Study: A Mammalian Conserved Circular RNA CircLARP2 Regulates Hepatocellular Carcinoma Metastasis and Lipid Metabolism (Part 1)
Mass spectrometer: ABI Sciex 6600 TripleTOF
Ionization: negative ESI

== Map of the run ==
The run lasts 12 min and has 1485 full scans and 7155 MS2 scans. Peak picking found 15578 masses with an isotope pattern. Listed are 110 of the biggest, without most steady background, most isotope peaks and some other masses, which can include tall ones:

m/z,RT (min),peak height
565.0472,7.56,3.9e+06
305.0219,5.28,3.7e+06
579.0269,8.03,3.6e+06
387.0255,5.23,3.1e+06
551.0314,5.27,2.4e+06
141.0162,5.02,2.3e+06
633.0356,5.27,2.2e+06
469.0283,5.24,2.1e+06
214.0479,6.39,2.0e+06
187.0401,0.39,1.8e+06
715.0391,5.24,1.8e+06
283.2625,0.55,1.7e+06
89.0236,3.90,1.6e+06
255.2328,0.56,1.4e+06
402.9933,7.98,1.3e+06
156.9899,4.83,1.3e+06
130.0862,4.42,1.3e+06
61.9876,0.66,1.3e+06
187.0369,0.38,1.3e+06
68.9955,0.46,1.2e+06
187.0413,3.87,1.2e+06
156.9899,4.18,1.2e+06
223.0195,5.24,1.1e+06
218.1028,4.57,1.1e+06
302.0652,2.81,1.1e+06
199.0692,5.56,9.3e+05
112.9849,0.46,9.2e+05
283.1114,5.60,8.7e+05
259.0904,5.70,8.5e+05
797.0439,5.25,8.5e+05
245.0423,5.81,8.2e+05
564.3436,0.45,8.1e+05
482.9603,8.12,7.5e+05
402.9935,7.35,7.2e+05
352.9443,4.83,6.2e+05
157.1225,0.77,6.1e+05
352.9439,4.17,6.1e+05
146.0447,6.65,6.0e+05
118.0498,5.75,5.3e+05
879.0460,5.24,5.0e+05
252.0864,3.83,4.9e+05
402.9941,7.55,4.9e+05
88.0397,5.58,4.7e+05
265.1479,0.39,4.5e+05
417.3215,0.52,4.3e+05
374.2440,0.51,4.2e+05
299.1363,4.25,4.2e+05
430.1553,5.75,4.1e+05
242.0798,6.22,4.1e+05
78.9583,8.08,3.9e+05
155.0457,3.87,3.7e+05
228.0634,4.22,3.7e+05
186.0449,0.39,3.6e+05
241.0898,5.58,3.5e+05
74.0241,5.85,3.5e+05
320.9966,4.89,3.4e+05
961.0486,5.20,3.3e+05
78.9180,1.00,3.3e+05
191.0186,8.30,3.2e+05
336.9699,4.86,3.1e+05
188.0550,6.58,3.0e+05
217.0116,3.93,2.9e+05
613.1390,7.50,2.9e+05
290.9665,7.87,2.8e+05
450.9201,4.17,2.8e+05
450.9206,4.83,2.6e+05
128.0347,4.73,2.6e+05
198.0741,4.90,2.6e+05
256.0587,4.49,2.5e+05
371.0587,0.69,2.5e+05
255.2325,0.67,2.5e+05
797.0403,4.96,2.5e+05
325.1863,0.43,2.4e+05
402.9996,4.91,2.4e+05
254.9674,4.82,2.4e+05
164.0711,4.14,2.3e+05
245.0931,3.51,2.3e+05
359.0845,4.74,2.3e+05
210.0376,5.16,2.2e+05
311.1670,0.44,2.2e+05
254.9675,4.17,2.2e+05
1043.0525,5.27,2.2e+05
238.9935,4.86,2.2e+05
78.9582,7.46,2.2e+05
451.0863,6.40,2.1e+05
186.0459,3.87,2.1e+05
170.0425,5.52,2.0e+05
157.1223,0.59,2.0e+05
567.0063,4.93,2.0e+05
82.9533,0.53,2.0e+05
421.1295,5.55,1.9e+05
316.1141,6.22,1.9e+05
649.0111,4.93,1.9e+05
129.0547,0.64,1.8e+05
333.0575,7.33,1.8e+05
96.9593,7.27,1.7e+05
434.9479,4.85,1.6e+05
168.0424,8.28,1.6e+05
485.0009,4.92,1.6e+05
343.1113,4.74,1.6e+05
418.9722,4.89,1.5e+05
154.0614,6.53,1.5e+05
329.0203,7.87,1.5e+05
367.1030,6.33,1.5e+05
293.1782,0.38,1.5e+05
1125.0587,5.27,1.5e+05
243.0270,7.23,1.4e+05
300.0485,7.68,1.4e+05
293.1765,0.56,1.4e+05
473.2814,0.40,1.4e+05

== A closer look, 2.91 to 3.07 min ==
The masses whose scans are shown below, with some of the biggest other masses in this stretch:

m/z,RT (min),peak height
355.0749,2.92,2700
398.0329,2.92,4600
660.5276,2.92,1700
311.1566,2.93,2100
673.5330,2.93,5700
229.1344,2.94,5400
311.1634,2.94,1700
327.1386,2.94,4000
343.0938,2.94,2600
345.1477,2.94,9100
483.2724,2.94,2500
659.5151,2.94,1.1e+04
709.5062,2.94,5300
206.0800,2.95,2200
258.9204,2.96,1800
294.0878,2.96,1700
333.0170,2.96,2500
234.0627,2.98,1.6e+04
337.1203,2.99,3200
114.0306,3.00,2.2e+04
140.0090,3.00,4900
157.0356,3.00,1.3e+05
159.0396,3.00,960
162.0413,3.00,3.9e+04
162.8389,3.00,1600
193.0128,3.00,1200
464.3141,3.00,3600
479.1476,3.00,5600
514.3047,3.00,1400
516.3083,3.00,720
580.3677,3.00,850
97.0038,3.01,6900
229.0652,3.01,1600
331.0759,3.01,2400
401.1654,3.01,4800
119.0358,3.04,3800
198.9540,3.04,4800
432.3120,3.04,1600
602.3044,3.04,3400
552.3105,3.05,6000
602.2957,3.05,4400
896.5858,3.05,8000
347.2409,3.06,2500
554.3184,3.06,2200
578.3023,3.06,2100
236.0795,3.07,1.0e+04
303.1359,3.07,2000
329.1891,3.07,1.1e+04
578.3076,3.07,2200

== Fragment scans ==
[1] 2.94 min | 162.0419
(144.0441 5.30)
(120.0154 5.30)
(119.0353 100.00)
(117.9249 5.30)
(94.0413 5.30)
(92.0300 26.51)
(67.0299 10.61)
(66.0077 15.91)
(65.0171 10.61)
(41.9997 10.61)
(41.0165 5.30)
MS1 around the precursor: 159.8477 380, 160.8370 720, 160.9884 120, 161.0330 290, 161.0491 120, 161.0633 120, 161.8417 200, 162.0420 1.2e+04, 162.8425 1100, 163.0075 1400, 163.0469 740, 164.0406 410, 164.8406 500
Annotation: Tentative composition C6H4N5O-. May be an in-source fragment. (p = 0.73).
Annotated peaks: 67.0299 C3H3N2- (C3HN3O lost); 94.0413 C4H4N3- (C2N2O lost); 119.0353 C5H3N4- (HNCO lost)

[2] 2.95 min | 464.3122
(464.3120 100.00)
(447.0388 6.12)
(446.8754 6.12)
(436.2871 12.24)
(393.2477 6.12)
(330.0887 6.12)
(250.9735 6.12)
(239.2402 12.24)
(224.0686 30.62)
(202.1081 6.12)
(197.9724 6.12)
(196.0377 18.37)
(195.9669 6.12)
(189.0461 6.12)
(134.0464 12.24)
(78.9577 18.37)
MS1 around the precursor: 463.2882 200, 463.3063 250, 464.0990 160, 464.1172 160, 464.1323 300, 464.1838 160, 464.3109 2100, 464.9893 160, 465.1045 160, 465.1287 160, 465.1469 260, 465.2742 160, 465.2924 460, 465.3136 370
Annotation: Tentative composition C23H47NO6P-. This scan alone may not settle the call.

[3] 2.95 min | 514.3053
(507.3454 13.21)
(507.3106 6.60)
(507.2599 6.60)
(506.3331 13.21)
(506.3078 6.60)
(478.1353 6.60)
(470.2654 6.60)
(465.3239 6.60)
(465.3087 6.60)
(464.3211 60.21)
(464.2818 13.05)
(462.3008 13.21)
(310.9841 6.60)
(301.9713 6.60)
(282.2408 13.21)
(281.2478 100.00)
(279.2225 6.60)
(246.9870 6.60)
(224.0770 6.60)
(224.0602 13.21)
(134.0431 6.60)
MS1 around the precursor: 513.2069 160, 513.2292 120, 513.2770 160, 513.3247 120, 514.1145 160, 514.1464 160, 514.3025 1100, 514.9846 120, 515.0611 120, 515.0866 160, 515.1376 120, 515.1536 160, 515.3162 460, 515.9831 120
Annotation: Tentative composition C24H50ClNO6P-. This scan alone may not settle the call.

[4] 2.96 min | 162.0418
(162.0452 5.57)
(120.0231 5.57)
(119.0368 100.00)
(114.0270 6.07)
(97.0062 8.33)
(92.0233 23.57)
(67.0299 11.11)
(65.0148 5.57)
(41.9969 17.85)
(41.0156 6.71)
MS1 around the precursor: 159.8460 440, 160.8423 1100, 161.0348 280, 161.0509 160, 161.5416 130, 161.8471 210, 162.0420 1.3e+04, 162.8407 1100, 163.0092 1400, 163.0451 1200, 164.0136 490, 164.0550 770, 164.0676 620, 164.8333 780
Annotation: Tentative composition C6H4N5O-. May be an in-source fragment. (p = 0.73).
Annotated peaks: 65.0148 C3HN2- (C3H3N3O lost); 67.0299 C3H3N2- (C3HN3O lost); 119.0368 C5H3N4- (HNCO lost)

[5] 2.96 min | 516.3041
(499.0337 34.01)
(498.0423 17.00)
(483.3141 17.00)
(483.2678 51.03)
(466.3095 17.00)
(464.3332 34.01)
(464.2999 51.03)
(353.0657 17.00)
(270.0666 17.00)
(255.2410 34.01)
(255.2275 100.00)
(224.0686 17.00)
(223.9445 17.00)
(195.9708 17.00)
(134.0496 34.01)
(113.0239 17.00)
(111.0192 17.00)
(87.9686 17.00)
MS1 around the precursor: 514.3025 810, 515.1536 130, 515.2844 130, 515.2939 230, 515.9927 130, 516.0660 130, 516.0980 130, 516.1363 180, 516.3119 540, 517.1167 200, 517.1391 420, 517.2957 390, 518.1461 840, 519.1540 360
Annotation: By mass alone: 113.0239 C5H5O3-, 111.0192 C4H3N2O2-. Often a marker: 113.0239 (hexuronic acid or hexose fragment); isomers are possible. No confident formula. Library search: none.

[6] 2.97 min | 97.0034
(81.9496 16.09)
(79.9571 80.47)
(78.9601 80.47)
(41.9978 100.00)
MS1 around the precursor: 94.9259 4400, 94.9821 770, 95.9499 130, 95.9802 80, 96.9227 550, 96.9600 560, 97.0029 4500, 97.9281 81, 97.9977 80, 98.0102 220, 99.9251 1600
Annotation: Likely inorganic or metal-containing ion. (p = 0.80)

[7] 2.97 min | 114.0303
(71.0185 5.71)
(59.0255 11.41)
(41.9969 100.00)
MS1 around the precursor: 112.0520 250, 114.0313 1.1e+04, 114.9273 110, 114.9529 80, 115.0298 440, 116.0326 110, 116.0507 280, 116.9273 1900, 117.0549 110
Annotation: Composition C3H4N3O2-; not identified further. This scan alone may not settle the call. Much of the strong signal is not assigned to this ion.

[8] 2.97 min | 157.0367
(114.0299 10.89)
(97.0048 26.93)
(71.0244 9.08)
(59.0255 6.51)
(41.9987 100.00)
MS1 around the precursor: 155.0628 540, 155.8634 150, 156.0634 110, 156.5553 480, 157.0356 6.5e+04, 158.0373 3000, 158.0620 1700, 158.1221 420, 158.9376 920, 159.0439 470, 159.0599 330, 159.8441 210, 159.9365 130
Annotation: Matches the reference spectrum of Allantoin. Formula C4H6N4O3, ion [M-H]-, structure NC(=O)NC1NC(=O)NC1=O.
Annotated peaks: 41.9987 CNO- cyanate; 71.0244 C2H3N2O- (C2H2N2O2 lost); 97.0048 C3HN2O2- (CH4N2O lost); 114.0299 C3H4N3O2- (HNCO lost)

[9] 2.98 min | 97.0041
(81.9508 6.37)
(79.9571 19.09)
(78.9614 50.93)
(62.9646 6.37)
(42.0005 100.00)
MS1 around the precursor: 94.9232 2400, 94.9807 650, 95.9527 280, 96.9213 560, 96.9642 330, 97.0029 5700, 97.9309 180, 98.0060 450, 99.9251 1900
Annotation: Comes out with scan 8, whose fragments include this mass, so it may be a piece broken off in the ion source. From this scan alone: Likely inorganic or metal-containing ion. (p = 0.80)

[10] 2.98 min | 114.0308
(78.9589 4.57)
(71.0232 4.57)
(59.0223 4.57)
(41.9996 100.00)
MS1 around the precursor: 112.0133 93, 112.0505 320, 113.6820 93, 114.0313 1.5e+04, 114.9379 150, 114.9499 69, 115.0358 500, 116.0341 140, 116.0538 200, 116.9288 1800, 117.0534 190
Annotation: Elutes with scan 8, whose fragments include this mass, so it may be a piece formed before the scan. Without that clue: Composition C3H4N3O2-; not identified further. This scan alone may not settle the call.

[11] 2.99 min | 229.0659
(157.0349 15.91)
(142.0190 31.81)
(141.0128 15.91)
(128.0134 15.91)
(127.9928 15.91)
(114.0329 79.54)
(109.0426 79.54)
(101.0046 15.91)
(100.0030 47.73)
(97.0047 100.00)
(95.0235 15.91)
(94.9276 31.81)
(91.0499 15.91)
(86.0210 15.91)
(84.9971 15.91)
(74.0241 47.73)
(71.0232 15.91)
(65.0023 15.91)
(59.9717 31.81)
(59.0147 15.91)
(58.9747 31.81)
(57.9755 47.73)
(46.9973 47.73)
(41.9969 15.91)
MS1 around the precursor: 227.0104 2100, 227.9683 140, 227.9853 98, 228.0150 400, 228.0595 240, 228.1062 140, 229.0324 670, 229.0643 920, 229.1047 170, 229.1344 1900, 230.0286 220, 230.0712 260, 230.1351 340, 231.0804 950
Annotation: By mass alone: 100.0030 C3H2NO3-, 74.0241 C2H4NO2-, 59.0147 C2H3O2-. Often a marker: 74.0241 (glycinate); isomers are possible. No confident formula. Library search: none. The spectrum may be mixed.

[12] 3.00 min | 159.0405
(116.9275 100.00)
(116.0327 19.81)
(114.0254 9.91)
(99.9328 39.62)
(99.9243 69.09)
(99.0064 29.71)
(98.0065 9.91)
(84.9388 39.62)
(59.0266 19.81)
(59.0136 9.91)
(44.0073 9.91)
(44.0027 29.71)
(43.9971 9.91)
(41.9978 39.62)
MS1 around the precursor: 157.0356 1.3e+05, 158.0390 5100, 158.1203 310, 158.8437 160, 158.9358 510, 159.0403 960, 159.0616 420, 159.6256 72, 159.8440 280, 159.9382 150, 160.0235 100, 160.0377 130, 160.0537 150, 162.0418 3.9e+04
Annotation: Tentative composition C5H7N2O4-. This scan alone may not settle the call. Much of the strong signal is not assigned to this ion. The spectrum may be mixed.

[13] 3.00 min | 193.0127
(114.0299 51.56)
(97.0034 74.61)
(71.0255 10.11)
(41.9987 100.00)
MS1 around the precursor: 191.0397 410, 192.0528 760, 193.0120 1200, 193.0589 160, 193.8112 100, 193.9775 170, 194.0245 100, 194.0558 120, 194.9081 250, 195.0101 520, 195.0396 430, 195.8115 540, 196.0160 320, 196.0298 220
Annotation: Elutes with scan 8, and the two masses fit one molecule, C4H6N4O3, as [M-H]- there and [M+Cl]- here. [M+Cl]- of C4H6N4O3, probably Allantoin, NC(=O)NC1N=C(O)N=C1O. (p = 0.89). Class: Azoles.
Annotated peaks: 41.9987 CNO- cyanate; 71.0255 C2H3N2O-; 97.0034 C3HN2O2- (CH5ClN2O lost); 114.0299 C3H4N3O2- (CH2ClNO lost)
Chance of each structure for C4H6N4O3 [M+Cl]-: Allantoin, NC(=O)NC1N=C(O)N=C1O: 0.89; none of these: 0.11

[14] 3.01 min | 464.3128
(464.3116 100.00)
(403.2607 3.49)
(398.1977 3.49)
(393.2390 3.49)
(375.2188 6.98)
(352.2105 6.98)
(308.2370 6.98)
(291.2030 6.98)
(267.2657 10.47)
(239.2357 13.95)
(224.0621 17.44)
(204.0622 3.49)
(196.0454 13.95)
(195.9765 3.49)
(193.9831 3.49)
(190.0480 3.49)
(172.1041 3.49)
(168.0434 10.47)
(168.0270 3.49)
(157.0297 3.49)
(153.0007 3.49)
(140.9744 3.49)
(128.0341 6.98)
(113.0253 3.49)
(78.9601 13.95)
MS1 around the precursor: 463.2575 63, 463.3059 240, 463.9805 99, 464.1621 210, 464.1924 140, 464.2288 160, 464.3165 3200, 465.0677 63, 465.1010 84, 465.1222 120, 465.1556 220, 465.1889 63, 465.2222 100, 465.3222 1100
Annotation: Tentative composition C23H47NO6P-.

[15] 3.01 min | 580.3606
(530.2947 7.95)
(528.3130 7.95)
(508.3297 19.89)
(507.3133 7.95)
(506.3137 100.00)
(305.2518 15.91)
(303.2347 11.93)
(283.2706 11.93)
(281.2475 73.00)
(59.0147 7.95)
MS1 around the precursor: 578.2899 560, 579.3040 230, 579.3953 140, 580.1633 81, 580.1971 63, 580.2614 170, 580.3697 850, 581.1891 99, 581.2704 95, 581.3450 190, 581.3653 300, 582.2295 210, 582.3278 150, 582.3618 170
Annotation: Tentative composition C28H55NO9P-.

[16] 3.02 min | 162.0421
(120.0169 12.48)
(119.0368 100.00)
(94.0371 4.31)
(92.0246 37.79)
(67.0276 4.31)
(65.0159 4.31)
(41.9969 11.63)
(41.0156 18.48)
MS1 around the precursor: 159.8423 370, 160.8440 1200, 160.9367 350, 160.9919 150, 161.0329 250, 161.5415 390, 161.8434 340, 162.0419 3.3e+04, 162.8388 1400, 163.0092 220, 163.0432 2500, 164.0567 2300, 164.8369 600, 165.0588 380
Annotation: Tentative composition C6H4N5O-. This ion alone may not settle the call. (p = 0.75).
Annotated peaks: 92.0246 C4H2N3- (C2H2N2O lost); 119.0368 C5H3N4- (HNCO lost)

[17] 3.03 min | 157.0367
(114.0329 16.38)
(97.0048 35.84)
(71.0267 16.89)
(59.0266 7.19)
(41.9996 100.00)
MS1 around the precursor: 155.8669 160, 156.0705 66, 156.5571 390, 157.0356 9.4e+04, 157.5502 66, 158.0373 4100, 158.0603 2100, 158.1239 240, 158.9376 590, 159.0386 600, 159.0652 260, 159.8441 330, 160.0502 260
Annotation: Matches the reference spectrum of Allantoin. Formula C4H6N4O3, ion [M-H]-, structure NC(=O)NC1NC(=O)NC1=O. (Azoles).
Annotated peaks: 97.0048 C3HN2O2- (CH4N2O lost)

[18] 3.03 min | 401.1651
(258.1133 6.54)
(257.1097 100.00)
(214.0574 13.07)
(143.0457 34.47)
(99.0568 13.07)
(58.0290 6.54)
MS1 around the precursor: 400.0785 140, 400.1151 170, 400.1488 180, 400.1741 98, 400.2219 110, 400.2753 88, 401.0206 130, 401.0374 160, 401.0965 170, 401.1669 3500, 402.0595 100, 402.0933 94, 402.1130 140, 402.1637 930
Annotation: By mass alone: 143.0457 C5H7N2O3-, 99.0568 C4H7N2O-, 58.0290 C2H4NO-. Tentative formulas, best first: C20H25N4O3S-, score 0.33. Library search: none.

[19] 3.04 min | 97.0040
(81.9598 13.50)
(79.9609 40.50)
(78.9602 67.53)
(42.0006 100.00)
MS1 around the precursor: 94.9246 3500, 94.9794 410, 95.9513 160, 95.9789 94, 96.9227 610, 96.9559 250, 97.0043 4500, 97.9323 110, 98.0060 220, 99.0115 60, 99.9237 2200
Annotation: Comes out with scan 8, which has this ion among its fragments, so it may be a piece formed before the scan. From this scan alone: Likely inorganic or metal-containing ion. (p = 0.80)

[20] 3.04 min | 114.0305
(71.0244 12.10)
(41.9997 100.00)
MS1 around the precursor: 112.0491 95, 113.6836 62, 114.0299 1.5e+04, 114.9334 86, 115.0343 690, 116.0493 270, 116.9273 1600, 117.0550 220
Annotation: Elutes with scan 8, which has this ion among its fragments, so it may be a piece formed before the scan. Going by this scan only: Composition C3H4N3O2-; not identified further. This scan alone may not settle the call.

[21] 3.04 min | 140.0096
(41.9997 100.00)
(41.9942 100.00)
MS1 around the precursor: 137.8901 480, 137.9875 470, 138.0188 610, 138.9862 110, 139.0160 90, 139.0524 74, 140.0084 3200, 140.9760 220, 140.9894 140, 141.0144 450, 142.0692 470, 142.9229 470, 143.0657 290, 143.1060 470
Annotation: Tentative composition C4H2N3O3-. This scan alone may not settle the call.

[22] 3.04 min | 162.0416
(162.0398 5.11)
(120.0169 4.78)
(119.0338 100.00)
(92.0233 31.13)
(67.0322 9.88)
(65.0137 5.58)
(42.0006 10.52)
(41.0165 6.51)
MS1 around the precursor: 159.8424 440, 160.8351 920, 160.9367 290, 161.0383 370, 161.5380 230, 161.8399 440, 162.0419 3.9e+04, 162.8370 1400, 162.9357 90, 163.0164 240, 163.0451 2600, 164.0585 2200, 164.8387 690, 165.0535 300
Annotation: Tentative composition C6H4N5O-. This ion alone may not settle the call. Much of the strong signal is not assigned to this ion.

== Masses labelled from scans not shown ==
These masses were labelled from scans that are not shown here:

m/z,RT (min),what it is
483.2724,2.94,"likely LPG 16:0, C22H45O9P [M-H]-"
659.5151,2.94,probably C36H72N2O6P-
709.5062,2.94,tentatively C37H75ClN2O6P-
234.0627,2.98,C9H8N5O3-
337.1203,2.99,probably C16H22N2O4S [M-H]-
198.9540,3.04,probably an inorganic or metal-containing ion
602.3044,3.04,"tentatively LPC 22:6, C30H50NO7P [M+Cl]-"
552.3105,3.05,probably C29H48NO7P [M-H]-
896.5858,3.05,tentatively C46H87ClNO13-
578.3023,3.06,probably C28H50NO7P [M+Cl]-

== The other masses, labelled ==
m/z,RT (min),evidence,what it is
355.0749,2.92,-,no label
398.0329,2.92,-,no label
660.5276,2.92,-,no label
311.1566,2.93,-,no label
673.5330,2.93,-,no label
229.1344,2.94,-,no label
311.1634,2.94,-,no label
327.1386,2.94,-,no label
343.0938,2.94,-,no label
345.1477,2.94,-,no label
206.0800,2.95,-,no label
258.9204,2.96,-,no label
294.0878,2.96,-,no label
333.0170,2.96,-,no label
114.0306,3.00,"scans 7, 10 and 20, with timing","C3H4N3O2-, probably an in-source fragment of the molecule that gives 157.0356 (putatively Allantoin)"
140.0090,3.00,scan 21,tentatively C4H2N3O3-
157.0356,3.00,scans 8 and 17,"putatively Allantoin, C4H6N4O3 [M-H]-"
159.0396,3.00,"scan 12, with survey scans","probably an isotope peak of 157.0356, and not the ion that its scan alone suggests"
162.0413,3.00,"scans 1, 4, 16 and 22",tentatively C6H4N5O-
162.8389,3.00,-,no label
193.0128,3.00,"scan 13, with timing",probably [M+Cl]- of the molecule that gives 157.0356 (putatively Allantoin)
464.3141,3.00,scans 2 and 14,tentatively C23H47NO6P-
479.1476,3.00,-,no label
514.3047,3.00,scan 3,tentatively C24H50ClNO6P-
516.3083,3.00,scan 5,no label
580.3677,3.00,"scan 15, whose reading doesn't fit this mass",no label
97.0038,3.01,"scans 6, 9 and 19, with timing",probably an in-source fragment of the molecule that gives 157.0356 (putatively Allantoin)
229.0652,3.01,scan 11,no label
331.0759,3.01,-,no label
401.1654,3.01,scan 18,no label
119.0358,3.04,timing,probably an in-source fragment of the molecule that gives 162.0413 (tentatively C6H4N5O-)
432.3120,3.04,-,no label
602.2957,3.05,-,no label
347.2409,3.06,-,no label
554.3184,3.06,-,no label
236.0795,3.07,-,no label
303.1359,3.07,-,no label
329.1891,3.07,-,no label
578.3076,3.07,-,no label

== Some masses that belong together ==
- At 3.00 min, 4 masses probably come from one molecule, putatively Allantoin (C4H6N4O3): 157.0356 [M-H]-, 193.0128 [M+Cl]-, 97.0038 fragment and 114.0306 fragment.